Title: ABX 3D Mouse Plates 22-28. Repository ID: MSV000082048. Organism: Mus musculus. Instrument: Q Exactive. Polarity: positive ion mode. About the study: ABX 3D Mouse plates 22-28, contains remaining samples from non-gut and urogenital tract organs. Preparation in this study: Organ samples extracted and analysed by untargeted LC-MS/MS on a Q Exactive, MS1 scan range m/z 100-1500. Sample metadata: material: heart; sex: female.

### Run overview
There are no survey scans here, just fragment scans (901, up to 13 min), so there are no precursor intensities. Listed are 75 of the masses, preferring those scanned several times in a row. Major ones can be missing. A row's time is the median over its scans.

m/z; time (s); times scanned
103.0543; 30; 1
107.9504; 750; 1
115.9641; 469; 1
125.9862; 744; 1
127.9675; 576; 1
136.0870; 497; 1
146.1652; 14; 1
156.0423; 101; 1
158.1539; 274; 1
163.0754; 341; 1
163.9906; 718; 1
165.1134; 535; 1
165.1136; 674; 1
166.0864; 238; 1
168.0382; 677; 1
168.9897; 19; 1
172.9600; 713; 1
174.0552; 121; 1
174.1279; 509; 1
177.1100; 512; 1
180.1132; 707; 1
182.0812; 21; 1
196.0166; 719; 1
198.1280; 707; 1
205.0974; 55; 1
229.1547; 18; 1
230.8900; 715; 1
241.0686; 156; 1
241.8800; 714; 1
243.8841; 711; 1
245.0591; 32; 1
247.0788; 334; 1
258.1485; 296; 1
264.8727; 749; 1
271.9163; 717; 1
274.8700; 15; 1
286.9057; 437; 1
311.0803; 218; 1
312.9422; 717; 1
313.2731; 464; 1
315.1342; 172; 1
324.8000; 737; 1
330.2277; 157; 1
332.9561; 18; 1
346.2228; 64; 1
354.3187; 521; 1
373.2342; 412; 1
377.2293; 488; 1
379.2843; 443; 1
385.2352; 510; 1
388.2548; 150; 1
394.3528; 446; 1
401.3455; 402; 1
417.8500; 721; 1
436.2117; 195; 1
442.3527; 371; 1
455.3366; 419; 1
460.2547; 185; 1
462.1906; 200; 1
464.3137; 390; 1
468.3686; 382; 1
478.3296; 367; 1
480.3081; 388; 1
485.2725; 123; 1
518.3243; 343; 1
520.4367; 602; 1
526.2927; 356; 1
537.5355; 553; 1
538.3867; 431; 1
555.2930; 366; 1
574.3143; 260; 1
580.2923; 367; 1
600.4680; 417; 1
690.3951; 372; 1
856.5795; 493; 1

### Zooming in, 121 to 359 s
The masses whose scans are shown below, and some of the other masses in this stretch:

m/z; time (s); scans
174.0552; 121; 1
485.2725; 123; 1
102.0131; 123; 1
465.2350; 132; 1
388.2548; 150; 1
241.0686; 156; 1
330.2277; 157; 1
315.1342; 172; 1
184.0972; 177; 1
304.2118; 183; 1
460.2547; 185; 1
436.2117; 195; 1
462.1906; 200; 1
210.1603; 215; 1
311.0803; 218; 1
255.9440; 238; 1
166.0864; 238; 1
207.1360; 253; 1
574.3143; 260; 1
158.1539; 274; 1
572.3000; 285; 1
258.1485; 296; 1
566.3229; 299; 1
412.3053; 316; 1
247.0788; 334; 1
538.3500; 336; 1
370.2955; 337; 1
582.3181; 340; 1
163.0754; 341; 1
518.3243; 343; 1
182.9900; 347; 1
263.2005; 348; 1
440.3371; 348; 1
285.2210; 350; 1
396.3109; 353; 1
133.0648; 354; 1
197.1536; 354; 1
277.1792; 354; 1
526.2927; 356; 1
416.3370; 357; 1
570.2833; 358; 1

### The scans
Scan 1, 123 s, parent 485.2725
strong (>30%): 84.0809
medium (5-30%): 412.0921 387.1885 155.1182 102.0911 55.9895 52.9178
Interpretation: Small ions: 155.1182 C8H15N2O+, 102.0911 C5H12NO+, 84.0809 C5H10N+.

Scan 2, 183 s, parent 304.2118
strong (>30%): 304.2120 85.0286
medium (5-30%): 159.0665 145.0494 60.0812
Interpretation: Likely the lipid CAR 8:0;O (C15H29NO5, [M+H]+). Confidence 0.79.
Peak formulas, by exact mass:
304.2120 = C15H30NO5+ precursor
145.0494 = C6H9O4+
85.0286 = C4H5O2+
60.0812 = C3H10N+

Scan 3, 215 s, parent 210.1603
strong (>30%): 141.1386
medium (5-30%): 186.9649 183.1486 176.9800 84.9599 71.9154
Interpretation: Ranked ion formulas (unconfirmed): C11H20N3O+, score 0.17. Small ions: 141.1386 C8H17N2+.

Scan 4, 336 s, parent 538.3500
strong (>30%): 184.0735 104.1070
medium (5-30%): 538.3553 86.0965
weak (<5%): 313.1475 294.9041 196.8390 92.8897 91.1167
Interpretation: Lipid LPC 18:1;O (C26H52NO8P, [M+H]+); chains and positions are not fixed. Confidence 0.90.
Peak formulas, by exact mass:
538.3553 = C26H53NO8P+ precursor
184.0735 = C5H15NO4P+
104.1070 = C5H14NO+
86.0965 = C5H12N+

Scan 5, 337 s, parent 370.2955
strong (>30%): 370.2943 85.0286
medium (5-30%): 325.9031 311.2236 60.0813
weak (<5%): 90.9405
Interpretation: Level 3: CAR 14:1 | C21H39NO4 | [M+H]+. Double-bond position and branching are not determined.
Peak formulas, by exact mass:
370.2943 = C21H40NO4+ precursor
85.0286 = C4H5O2+
60.0813 = C3H10N+

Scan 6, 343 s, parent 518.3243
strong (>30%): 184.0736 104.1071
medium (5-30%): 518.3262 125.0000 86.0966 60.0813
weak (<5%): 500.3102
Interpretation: Fragments are those of a lysophosphatidylcholine. Mass fits LPC 18:3, C26H48NO7P, as [M+H]+.
Peak formulas, by exact mass:
518.3262 = C26H49NO7P+ precursor
184.0736 = C5H15NO4P+
125.0000 = C2H6O4P+
104.1071 = C5H14NO+
86.0966 = C5H12N+
60.0813 = C3H10N+

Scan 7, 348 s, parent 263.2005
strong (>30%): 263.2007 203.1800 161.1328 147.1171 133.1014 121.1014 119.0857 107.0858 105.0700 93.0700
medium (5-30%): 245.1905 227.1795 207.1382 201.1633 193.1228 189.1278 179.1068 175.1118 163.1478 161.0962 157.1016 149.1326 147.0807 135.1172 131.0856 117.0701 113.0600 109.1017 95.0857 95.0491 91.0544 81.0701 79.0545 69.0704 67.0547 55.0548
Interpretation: Ion formula C17H27O2+; adduct and structure open. Confidence 1.00.
Peak formulas, by exact mass:
263.2007 = C17H27O2+ precursor
245.1905 = C17H25O+ (H2O lost)
227.1795 = C17H23+ (2 H2O lost)
207.1382 = C13H19O2+ (C4H8 lost)
203.1800 = C15H23+ (C2H4O2 lost)
201.1633 = C15H21+ (C2H6O2 lost)
193.1228 = C12H17O2+ (C5H10 lost)
189.1278 = C13H17O+ (C4H10O lost)
179.1068 = C11H15O2+ (C6H12 lost)
175.1118 = C12H15O+ (C5H12O lost)
163.1478 = C12H19+
161.1328 = C12H17+
161.0962 = C11H13O+
149.1326 = C11H17+
147.1171 = C11H15+
147.0807 = C10H11O+
135.1172 = C10H15+
133.1014 = C10H13+
131.0856 = C10H11+
121.1014 = C9H13+
119.0857 = C9H11+
117.0701 = C9H9+
113.0600 = C6H9O2+
109.1017 = C8H13+
107.0858 = C8H11+
105.0700 = C8H9+
95.0857 = C7H11+
95.0491 = C6H7O+
93.0700 = C7H9+
91.0544 = C7H7+
81.0701 = C6H9+
79.0545 = C6H7+
69.0704 = C5H9+
67.0547 = C5H7+
55.0548 = C4H7+

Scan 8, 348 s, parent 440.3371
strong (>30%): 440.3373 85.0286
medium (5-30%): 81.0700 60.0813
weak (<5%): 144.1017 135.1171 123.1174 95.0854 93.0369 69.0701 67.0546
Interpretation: acylcarnitine; CAR 18:2;O; C25H45NO5; [M+H]+.
Peak formulas, by exact mass:
440.3373 = C25H46NO5+ precursor
95.0854 = C7H11+
85.0286 = C4H5O2+
81.0700 = C6H9+
60.0813 = C3H10N+

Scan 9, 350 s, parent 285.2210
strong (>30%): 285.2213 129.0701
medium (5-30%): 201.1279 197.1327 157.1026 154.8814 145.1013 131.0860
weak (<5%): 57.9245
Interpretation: Ion formula C20H29O+; adduct and structure open. Confidence 0.93.
Peak formulas, by exact mass:
285.2213 = C20H29O+ precursor
201.1279 = C14H17O+ (C6H12 lost)
197.1327 = C15H17+ (C5H12O lost)
145.1013 = C11H13+
131.0860 = C10H11+
129.0701 = C10H9+

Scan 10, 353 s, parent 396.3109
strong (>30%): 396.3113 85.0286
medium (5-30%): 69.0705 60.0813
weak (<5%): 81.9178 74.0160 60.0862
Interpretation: Ion formula C23H42NO4+; adduct and structure open. Confidence 1.00.
Peak formulas, by exact mass:
396.3113 = C23H42NO4+ precursor
85.0286 = C4H5O2+
69.0705 = C5H9+
60.0813 = C3H10N+

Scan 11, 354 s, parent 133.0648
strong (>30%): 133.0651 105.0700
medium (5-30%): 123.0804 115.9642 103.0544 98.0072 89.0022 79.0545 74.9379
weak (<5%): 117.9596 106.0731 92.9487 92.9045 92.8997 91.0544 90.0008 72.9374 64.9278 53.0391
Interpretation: Ion formula C9H9O+; adduct and structure open. Confidence 1.00. Class: Benzene and substituted derivatives.
Peak formulas, by exact mass:
133.0651 = C9H9O+ precursor
105.0700 = C8H9+ (CO lost)
103.0544 = C8H7+ (CH2O lost)
91.0544 = C7H7+ (C2H2O lost)
79.0545 = C6H7+ (C3H2O lost)

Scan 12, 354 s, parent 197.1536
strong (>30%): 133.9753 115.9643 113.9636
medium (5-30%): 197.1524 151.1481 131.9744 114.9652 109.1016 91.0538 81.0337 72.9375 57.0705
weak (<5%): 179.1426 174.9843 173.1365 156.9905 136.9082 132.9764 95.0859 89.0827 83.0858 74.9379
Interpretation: Best ion formula, uncertain: C12H21O2+. Some main peaks are unassigned, so the spectrum may be mixed.

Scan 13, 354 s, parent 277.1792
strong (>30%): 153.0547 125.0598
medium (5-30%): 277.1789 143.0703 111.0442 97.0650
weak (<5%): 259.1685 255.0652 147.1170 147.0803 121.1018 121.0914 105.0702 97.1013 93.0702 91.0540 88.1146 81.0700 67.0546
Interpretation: Ion formula C17H25O3+; adduct and structure open. Confidence 0.98.
Peak formulas, by exact mass:
277.1789 = C17H25O3+ precursor
153.0547 = C8H9O3+
147.0803 = C10H11O+
143.0703 = C7H11O3+
125.0598 = C7H9O2+
111.0442 = C6H7O2+
97.0650 = C6H9O+

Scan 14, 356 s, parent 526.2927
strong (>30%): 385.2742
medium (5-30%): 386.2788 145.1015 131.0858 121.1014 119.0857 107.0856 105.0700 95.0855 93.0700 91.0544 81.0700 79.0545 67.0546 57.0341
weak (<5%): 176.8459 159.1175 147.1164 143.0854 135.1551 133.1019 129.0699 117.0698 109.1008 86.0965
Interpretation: Fragments are those of a lysophosphatidylethanolamine. Mass fits LPE 22:6, C27H44NO7P, as [M+H]+.
Peak formulas, by exact mass:
385.2742 = C25H37O3+
145.1015 = C11H13+
131.0858 = C10H11+
129.0699 = C10H9+
121.1014 = C9H13+
119.0857 = C9H11+
107.0856 = C8H11+
105.0700 = C8H9+
95.0855 = C7H11+
93.0700 = C7H9+
91.0544 = C7H7+
81.0700 = C6H9+
79.0545 = C6H7+
67.0546 = C5H7+
57.0341 = C3H5O+

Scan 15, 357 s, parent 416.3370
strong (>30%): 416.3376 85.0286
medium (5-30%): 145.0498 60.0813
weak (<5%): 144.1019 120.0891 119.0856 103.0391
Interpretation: Level 3: CAR 16:0;O | C23H45NO5 | [M+H]+. The places of the oxygens and of any double bond are not determined.
Peak formulas, by exact mass:
416.3376 = C23H46NO5+ precursor
145.0498 = C6H9O4+
85.0286 = C4H5O2+
60.0813 = C3H10N+

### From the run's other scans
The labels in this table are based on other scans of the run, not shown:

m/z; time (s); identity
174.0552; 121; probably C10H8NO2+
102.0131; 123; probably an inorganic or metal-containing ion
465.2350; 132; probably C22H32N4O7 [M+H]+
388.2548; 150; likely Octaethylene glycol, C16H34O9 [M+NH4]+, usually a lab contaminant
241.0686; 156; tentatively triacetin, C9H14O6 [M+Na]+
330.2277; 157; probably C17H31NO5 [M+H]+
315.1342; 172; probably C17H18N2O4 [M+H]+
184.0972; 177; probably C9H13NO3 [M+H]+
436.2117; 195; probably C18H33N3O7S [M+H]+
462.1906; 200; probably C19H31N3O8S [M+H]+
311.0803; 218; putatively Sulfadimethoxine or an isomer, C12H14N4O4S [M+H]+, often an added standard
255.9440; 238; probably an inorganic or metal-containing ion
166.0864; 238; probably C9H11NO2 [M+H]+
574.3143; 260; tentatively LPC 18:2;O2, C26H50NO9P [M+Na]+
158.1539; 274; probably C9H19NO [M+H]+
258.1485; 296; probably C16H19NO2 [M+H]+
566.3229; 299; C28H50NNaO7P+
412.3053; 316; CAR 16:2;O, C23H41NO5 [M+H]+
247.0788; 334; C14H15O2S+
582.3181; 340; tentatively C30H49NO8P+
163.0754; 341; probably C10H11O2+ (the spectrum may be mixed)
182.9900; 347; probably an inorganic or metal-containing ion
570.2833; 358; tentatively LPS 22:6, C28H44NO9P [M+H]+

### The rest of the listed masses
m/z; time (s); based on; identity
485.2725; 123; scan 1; unassigned
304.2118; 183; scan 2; likely CAR 8:0;O, C15H29NO5 [M+H]+
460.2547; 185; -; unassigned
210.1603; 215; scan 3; unassigned
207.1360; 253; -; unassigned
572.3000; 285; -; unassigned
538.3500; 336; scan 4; LPC 18:1;O, C26H52NO8P [M+H]+
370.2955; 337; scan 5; CAR 14:1, C21H39NO4 [M+H]+
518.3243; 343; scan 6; LPC 18:3, C26H48NO7P [M+H]+
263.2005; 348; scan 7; C17H27O2+
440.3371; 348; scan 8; CAR 18:2;O, C25H45NO5 [M+H]+
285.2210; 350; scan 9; C20H29O+
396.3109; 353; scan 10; C23H42NO4+
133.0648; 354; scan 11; C9H9O+
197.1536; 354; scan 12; tentatively C12H21O2+ (the spectrum may be mixed)
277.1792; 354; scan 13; C17H25O3+
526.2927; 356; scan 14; LPE 22:6, C27H44NO7P [M+H]+
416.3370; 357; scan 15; CAR 16:0;O, C23H45NO5 [M+H]+